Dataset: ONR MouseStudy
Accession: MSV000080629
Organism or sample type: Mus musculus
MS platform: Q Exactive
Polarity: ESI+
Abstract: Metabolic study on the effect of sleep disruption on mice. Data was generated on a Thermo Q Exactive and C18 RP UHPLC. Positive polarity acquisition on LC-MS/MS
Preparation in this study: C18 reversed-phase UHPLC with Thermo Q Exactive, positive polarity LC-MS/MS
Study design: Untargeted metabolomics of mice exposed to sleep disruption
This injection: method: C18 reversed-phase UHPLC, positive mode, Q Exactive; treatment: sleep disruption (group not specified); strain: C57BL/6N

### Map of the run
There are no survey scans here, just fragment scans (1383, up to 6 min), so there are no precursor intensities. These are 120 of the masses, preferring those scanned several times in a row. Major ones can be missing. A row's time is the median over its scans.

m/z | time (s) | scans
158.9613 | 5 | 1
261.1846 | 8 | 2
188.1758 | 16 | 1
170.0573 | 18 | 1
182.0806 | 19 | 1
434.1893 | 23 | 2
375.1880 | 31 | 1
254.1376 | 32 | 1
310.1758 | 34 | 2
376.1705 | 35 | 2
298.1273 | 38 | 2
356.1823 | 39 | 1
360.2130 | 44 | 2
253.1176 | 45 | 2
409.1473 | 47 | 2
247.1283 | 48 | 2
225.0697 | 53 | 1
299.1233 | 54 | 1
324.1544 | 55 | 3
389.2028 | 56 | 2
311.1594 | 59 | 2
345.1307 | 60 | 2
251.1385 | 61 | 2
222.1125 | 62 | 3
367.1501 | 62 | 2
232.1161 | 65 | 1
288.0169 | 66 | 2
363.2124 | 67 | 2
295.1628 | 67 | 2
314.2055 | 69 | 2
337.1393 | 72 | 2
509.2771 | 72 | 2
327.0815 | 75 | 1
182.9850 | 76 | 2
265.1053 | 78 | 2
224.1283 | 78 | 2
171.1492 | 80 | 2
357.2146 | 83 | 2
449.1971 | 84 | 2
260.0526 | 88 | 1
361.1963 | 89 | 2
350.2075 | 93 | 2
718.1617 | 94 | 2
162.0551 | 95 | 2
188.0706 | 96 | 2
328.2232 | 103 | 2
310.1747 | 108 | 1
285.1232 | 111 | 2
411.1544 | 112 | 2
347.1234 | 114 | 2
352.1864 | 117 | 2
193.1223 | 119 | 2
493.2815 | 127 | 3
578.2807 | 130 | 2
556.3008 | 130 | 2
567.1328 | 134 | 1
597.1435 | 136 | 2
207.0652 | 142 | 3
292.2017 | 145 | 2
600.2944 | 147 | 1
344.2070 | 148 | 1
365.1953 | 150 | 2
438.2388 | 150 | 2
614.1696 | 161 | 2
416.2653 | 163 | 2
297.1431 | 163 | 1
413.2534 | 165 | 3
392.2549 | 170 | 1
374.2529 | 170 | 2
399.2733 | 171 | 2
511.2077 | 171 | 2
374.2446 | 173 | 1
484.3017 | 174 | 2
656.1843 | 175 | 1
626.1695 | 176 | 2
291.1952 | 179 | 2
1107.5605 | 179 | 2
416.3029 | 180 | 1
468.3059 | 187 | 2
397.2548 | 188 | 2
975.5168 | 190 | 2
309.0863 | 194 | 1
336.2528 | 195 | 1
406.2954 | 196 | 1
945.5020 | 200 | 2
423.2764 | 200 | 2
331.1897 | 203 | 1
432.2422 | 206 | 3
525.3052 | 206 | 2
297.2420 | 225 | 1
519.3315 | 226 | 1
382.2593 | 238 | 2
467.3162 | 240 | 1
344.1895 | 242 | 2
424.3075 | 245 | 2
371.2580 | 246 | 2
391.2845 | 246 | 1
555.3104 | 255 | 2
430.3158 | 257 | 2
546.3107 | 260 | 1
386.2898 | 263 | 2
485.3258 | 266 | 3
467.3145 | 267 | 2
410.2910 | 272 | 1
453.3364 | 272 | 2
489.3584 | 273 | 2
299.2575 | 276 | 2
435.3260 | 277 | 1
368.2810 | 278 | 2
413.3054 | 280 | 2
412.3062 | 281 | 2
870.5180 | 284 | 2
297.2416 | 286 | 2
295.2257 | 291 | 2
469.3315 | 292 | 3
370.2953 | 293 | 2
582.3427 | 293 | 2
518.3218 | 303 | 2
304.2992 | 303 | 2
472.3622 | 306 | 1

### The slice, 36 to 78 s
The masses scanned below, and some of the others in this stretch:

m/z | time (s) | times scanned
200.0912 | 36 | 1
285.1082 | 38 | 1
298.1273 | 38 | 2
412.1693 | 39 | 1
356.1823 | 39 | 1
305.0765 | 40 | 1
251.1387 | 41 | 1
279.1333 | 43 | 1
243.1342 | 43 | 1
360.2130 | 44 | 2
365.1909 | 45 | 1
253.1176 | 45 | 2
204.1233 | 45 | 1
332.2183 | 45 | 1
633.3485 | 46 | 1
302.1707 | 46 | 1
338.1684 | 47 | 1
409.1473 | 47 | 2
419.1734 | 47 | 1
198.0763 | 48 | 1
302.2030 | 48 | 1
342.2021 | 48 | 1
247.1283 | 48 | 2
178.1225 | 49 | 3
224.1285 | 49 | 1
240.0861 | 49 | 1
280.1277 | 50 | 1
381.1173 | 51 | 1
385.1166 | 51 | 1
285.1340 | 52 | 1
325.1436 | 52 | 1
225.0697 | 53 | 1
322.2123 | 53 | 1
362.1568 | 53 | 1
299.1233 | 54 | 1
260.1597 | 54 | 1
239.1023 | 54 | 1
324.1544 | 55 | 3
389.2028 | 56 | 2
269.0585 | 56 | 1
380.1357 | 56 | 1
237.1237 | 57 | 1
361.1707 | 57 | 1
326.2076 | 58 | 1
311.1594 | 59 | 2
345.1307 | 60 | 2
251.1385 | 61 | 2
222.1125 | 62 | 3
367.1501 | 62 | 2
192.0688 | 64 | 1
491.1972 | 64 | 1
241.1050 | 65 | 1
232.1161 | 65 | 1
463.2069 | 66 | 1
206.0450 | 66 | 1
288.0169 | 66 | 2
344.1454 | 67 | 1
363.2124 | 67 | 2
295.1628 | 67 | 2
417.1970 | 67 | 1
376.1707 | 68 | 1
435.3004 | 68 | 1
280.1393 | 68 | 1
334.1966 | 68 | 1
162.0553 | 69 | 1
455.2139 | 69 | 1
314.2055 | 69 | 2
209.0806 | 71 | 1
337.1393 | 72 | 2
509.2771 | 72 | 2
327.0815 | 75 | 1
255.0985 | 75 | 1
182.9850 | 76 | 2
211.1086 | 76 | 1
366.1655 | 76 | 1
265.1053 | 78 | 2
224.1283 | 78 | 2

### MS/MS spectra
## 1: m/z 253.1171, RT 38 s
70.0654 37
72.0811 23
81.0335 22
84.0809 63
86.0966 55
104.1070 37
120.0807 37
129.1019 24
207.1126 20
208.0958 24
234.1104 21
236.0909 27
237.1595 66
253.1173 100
Ion formula probably C12H17N2O4+. Confidence 0.74.

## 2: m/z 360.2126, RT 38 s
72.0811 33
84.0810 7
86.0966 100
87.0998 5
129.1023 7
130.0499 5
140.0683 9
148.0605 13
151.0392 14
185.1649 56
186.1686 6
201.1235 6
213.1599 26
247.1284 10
Assigned ions: 213.1599 C11H21N2O2+, 185.1649 C10H21N2O+, 86.0966 C5H12N+, 72.0811 C4H10N+. Ion C16H30N3O6+, likely [M+H]+ of C16H29N3O6; structure open. Confidence 0.95.
Structure candidates for C16H29N3O6 [M+H]+, most likely first:
Leu-Val-Glu, CC(C)CC(N)C(=O)NC(C(=O)NC(CCC(=O)O)C(=O)O)C(C)C (18%)
Ile-Val-Glu, CCC(C)C(N)C(=O)NC(C(=O)NC(CCC(=O)O)C(=O)O)C(C)C (9%)
Val-Leu-Glu, CC(C)CC(NC(=O)C(N)C(C)C)C(=O)NC(CCC(=O)O)C(=O)O (4%)
something else (69%)

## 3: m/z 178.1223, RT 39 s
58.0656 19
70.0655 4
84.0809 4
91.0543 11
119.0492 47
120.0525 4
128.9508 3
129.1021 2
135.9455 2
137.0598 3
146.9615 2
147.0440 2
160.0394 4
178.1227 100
Assigned ions: 119.0492 C8H7O+, 58.0656 C3H8N+. Composition C11H16NO+; not identified further. Confidence 1.00.
Structure candidates for C11H16NO [M]+, most likely first:
(2-formylphenyl)methyl-trimethylazanium, C[N+](C)(C)Cc1ccccc1C=O (38%)
(3-formylphenyl)methyl-trimethylazanium, C[N+](C)(C)Cc1cccc(C=O)c1 (18%)
trimethyl(phenacyl)azanium, C[N+](C)(C)CC(=O)c1ccccc1 (8%)
(4-formylphenyl)methyl-trimethylazanium, C[N+](C)(C)Cc1ccc(C=O)cc1 (5%)
something else (31%)

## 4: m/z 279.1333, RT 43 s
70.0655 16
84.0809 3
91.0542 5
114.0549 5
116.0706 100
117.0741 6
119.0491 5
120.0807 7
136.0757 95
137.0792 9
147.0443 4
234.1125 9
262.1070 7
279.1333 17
Peaks explained: 136.0757 C8H10NO+, 116.0706 C5H10NO2+, 70.0655 C4H8N+. tyrosyl-proline, C14H18N2O4, [M+H]+, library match (level 2). SMILES NC(Cc1ccc(O)cc1)C(=O)N1CCCC1C(=O)O No standard was run, so an isomer is possible.

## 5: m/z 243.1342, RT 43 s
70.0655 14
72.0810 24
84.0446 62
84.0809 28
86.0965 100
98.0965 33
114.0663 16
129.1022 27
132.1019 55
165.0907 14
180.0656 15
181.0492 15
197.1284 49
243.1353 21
Peaks explained: 197.1284 C10H17N2O2+, 132.1019 C6H14NO2+, 98.0965 C6H12N+, 86.0965 C5H12N+, 84.0809 C5H10N+, 84.0446 C4H6NO+. Composition C11H19N2O4+; not identified further. Confidence 1.00.

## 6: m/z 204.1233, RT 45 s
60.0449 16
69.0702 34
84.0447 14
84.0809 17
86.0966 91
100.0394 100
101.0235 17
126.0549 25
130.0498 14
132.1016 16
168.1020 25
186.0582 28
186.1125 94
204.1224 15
Assigned ions: 186.1125 C9H16NO3+, 168.1020 C9H14NO2+, 126.0549 C6H8NO2+, 100.0394 C4H6NO2+, 86.0966 C5H12N+, 69.0702 C5H9+. Composition C9H18NO4+; not identified further. Confidence 1.00.

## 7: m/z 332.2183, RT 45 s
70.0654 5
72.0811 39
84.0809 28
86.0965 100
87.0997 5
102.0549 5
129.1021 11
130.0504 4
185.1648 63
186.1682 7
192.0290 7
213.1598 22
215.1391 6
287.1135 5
Ion C15H30N3O5+, likely [M+H]+ of C15H29N3O5; structure open. Confidence 0.97.
Structure candidates for C15H29N3O5 [M+H]+, most likely first:
Leu-Val-Thr, CC(C)CC(N)C(=O)NC(C(=O)NC(C(=O)O)C(C)O)C(C)C (9%)
Ile-Val-Thr, CCC(C)C(N)C(=O)NC(C(=O)NC(C(=O)O)C(C)O)C(C)C (3%)
something else (88%)

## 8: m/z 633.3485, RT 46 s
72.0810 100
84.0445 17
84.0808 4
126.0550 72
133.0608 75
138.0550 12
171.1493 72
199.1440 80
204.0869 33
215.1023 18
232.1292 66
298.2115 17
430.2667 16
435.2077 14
Fragments: 199.1440 C10H19N2O2+, 72.0810 C4H10N+. Ion C27H49N6O11+, likely [M+H]+ of C27H48N6O11; structure open. Confidence 0.99.
Structure candidates for C27H48N6O11 [M+H]+, most likely first:
CC(=O)NC1C(NC(=O)CC(NC(=O)C(NC(=O)C(NC(=O)C(N)C(C)C)C(C)C)C(C)C)C(=O)O)OC(CO)C(O)C1O (in silico) (19%)
something else (81%)

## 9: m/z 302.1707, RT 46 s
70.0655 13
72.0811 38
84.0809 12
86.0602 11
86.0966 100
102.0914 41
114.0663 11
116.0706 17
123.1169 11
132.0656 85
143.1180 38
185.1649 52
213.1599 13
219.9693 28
Ion C13H24N3O5+, likely [M+H]+ of C13H23N3O5; structure open. Confidence 0.95.
Structure candidates for C13H23N3O5 [M+H]+, most likely first:
CCC(C)C(NC(=O)CN)C(=O)N1CC(O)CC1C(=O)O (in silico) (15%)
CC(C)CC(NC(=O)CN)C(=O)N1CC(O)CC1C(=O)O (13%)
something else (72%)

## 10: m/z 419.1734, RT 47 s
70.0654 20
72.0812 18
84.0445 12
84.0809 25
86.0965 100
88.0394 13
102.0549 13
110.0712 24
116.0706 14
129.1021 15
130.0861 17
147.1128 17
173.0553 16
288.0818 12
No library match. No confident formula. By mass alone: 110.0712 C5H8N3+, 86.0965 C5H12N+, 84.0809 C5H10N+, 72.0812 C4H10N+, 70.0654 C4H8N+. Often a marker: 110.0712 (histidine immonium), 86.0965 (leucine or isoleucine immonium), 84.0809 (lysine or pipecolate immonium); isomers are possible.

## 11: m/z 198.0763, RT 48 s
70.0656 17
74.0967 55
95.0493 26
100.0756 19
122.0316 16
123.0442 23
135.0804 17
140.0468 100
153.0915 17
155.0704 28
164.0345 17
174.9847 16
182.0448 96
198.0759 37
Composition C9H12NO4+; not identified further. Confidence 1.00.

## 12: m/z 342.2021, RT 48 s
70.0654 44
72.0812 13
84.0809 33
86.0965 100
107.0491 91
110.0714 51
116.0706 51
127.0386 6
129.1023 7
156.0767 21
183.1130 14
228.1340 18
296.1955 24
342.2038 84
Ion formula probably C16H28N3O5+. Confidence 0.75.

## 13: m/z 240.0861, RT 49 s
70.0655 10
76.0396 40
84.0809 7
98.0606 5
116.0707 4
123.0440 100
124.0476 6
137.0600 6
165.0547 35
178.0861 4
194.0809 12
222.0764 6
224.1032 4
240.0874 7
Fragment formulas: 194.0809 C10H12NO3+, 165.0547 C9H9O3+, 123.0440 C7H7O2+, 84.0809 C5H10N+, 76.0396 C2H6NO2+, 70.0655 C4H8N+. Ion C11H14NO5+, likely [M+H]+ of C11H13NO5; structure open. Confidence 0.99.
Structure candidates for C11H13NO5 [M+H]+, most likely first:
2-[3-(3,4-dihydroxyphenyl)propanoylamino]acetic acid, O=C(O)CNC(=O)CCc1ccc(O)c(O)c1 (in silico) (20%)
something else (80%)

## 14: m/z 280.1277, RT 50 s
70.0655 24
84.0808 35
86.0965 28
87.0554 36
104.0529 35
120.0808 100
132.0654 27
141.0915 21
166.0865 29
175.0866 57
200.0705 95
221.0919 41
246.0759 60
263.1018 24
C13H17N3O4, [M+H]+: asparaginyl-phenylalanine or an isomer (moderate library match). OC(=O)C(Cc1ccccc1)NC(=O)C(N)CC(N)=O

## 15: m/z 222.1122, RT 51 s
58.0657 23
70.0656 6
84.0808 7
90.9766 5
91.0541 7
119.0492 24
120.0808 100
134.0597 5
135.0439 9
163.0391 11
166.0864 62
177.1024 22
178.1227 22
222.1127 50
Marker ions: 120.0808 phenylalanine immonium. Level 2: C12H15NO3 | [M+H]+ | CCC(=O)NC(Cc1ccccc1)C(=O)O

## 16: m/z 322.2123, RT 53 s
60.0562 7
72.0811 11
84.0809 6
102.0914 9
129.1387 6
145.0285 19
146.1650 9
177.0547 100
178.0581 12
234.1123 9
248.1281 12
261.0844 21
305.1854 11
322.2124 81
Ion C17H28N3O3+, likely [M+H]+ of C17H27N3O3; structure open. Confidence 0.96.

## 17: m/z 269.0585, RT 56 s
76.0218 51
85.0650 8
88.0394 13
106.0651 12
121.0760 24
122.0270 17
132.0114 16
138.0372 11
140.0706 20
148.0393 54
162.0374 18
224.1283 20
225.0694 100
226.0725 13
Ion C11H13N2O4S+, likely [M+H]+ of C11H12N2O4S; structure open. Confidence 0.90.

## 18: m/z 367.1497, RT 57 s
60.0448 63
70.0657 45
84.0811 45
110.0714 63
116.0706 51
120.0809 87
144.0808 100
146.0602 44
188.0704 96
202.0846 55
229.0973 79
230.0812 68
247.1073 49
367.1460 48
Ion C17H23N2O7+, likely [M+H]+ of C17H22N2O7; structure open. Confidence 0.95.
Structure candidates for C17H22N2O7 [M+H]+, most likely first:
1-beta-D-Glucopyranosyl-L-tryptophan, NC(Cc1cn(C2OC(CO)C(O)C(O)C2O)c2ccccc12)C(=O)O (9%)
Tryptophan 2-C-mannoside, NC(Cc1c(C2OC(CO)C(O)C(O)C2O)[nH]c2ccccc12)C(=O)O (6%)
something else (85%)

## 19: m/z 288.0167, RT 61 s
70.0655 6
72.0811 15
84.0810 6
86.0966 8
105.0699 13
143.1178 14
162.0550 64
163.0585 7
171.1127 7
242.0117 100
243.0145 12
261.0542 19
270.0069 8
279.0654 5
Ion C10H10NO7S+, likely [M+H]+ of C10H9NO7S; structure open. Confidence 0.92.
Structure candidates for C10H9NO7S [M+H]+, most likely first:
O=C(O)CC1C(=O)Nc2ccc(OS(=O)(=O)O)cc21 (in silico) (11%)
something else (89%)

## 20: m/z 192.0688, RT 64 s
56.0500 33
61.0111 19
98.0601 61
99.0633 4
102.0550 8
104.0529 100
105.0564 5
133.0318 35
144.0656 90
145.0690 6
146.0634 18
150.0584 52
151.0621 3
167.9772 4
Fragments: 144.0656 C6H10NO3+, 104.0529 C4H10NS+. Neutral formula C7H13NO3S ([M+H]+); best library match N-acetyl-dl-methionine, SMILES CSCCC(NC(C)=O)C(=O)O. Could also be CCCC(=O)NC(CS)C(=O)O.

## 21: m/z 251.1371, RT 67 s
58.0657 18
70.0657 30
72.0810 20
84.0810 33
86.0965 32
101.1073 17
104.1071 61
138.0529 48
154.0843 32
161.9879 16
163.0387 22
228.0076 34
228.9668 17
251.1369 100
Ion formula probably C11H20N2NaO3+. Confidence 0.59.

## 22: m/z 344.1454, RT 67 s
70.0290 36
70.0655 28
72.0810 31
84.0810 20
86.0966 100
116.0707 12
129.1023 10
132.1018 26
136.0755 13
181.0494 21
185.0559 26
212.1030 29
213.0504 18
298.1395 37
Ion C14H22N3O7+, likely [M+H]+ of C14H21N3O7; structure open. A better scan would help confirm this. Confidence 0.79.

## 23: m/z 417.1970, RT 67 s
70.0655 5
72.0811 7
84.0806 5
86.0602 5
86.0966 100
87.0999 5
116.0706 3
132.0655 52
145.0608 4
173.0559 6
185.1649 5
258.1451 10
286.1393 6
Ion C17H29N4O8+, likely [M+H]+ of C17H28N4O8; structure open. Confidence 0.90.

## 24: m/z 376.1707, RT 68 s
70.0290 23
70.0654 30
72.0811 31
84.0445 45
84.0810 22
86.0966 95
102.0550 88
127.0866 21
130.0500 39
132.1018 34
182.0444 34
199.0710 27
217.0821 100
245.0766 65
Ion C15H26N3O8+, likely [M+H]+ of C15H25N3O8; structure open. Confidence 0.97.
Structure candidates for C15H25N3O8 [M+H]+, most likely first:
Asp-Glu-Ile, CCC(C)C(NC(=O)C(CCC(=O)O)NC(=O)C(N)CC(=O)O)C(=O)O (9%)
Asp-Glu-Leu, CC(C)CC(NC(=O)C(CCC(=O)O)NC(=O)C(N)CC(=O)O)C(=O)O (8%)
something else (83%)

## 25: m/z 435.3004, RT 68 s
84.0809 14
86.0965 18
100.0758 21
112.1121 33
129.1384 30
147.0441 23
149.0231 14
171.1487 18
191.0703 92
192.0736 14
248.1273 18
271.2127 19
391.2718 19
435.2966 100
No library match. No confident formula. By mass alone: 129.1384 C7H17N2+, 112.1121 C7H14N+, 100.0758 C5H10NO+, 86.0965 C5H12N+, 84.0809 C5H10N+. Often a marker: 86.0965 (leucine or isoleucine immonium), 84.0809 (lysine or pipecolate immonium); isomers are possible.

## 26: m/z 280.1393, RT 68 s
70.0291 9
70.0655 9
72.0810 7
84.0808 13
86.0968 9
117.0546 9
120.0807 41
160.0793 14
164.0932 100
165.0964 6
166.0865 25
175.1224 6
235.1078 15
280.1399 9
Composition C11H22NO7+; not identified further. A better scan would help confirm this.

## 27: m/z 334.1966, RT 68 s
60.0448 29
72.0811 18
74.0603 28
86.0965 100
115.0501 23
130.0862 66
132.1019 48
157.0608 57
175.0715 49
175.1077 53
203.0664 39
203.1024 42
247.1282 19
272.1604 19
Fragments: 130.0862 C6H12NO2+, 86.0965 C5H12N+. [M+H]+ of C14H27N3O6; a weak lead is Thr-Thr-Leu, CC(C)CC(NC(=O)C(NC(=O)C(N)C(C)O)C(C)O)C(=O)O or something close to it. Confidence 0.50.
Structure candidates for C14H27N3O6 [M+H]+, most likely first:
Thr-Thr-Leu, CC(C)CC(NC(=O)C(NC(=O)C(N)C(C)O)C(C)O)C(=O)O (14%)
Thr-Thr-Ile, CCC(C)C(NC(=O)C(NC(=O)C(N)C(C)O)C(C)O)C(=O)O (11%)
something else (75%)

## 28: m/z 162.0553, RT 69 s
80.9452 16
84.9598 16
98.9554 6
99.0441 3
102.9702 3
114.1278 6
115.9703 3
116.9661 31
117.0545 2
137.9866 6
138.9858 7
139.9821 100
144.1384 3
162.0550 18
Likely magnesium adduct ion: MgC3H12N3OS+. Confidence 0.56.

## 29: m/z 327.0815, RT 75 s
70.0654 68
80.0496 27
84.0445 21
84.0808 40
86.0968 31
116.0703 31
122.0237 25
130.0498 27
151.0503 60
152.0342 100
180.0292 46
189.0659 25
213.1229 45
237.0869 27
Assigned ions: 152.0342 C7H6NO3+, 70.0654 C4H8N+. Ion C13H15N2O8+, likely [M+H]+ of C13H14N2O8; structure open. Confidence 0.97.

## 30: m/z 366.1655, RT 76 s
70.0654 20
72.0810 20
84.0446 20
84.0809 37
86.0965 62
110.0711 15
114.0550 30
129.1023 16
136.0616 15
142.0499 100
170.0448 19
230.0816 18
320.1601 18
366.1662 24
Ion formula probably C17H24N3O6+. Confidence 0.57.

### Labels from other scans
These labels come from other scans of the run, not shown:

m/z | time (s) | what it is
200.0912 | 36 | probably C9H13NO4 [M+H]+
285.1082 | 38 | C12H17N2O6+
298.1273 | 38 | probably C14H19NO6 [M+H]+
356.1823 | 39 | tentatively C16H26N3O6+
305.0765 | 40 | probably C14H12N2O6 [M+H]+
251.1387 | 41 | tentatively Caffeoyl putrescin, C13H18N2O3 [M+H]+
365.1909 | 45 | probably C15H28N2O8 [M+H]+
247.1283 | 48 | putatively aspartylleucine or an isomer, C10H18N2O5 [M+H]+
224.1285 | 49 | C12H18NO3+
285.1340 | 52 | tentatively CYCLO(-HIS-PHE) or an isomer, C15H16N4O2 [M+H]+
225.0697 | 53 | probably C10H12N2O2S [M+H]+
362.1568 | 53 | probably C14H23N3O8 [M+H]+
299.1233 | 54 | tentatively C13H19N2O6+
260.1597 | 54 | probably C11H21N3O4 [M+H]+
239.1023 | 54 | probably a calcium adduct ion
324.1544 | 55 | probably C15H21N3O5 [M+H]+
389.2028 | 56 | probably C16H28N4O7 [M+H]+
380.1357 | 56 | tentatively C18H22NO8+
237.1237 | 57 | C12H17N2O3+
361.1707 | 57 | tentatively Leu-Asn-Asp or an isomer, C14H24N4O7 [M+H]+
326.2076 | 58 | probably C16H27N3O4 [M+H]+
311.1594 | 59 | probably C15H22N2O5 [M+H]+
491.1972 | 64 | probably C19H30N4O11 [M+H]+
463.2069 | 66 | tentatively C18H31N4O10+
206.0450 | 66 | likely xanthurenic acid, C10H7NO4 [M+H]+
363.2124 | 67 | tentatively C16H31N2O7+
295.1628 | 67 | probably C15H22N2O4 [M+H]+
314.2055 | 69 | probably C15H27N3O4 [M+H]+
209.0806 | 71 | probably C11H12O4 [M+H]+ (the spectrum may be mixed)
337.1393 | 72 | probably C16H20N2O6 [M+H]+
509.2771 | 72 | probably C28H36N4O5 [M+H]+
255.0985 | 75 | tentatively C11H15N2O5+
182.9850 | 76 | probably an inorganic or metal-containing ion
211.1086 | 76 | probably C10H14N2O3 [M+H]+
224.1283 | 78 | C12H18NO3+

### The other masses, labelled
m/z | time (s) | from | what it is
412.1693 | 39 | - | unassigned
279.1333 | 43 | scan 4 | putatively tyrosyl-proline, C14H18N2O4 [M+H]+
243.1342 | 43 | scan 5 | C11H19N2O4+
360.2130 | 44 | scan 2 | probably C16H29N3O6 [M+H]+
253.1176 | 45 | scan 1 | tentatively C12H17N2O4+
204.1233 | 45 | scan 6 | C9H18NO4+
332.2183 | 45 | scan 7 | probably C15H29N3O5 [M+H]+
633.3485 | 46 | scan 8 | probably C27H48N6O11 [M+H]+
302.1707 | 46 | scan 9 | probably C13H23N3O5 [M+H]+
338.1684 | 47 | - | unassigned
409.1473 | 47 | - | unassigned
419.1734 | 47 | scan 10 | unassigned
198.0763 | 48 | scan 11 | C9H12NO4+
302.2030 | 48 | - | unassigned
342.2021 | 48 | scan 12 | tentatively C16H28N3O5+
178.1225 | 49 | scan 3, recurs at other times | C11H16NO+ (perhaps background, or a peak's tail)
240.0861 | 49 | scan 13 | probably C11H13NO5 [M+H]+
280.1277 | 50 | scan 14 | tentatively asparaginyl-phenylalanine or an isomer, C13H17N3O4 [M+H]+
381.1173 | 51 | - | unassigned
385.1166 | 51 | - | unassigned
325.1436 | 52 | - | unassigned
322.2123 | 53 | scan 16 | probably C17H27N3O3 [M+H]+
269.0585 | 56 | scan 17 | probably C11H12N2O4S [M+H]+
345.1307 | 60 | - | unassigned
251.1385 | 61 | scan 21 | tentatively C11H20N2NaO3+
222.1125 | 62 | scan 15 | putatively CCC(=O)NC(Cc1ccccc1)C(=O)O, C12H15NO3 [M+H]+
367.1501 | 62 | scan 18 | probably C17H22N2O7 [M+H]+
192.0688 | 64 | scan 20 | putatively N-acetyl-dl-methionine or an isomer, C7H13NO3S [M+H]+
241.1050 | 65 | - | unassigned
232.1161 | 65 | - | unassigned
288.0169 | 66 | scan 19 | probably C10H9NO7S [M+H]+
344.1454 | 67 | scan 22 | probably C14H21N3O7 [M+H]+
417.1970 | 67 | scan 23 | probably C17H28N4O8 [M+H]+
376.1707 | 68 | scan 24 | probably C15H25N3O8 [M+H]+
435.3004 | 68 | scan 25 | unassigned
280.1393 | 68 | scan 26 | probably C11H22NO7+
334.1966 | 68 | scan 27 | tentatively Thr-Thr-Leu or an isomer, C14H27N3O6 [M+H]+
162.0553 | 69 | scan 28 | probably a magnesium adduct ion
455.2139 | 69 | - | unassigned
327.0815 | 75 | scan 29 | probably C13H14N2O8 [M+H]+
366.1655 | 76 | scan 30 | tentatively C17H24N3O6+
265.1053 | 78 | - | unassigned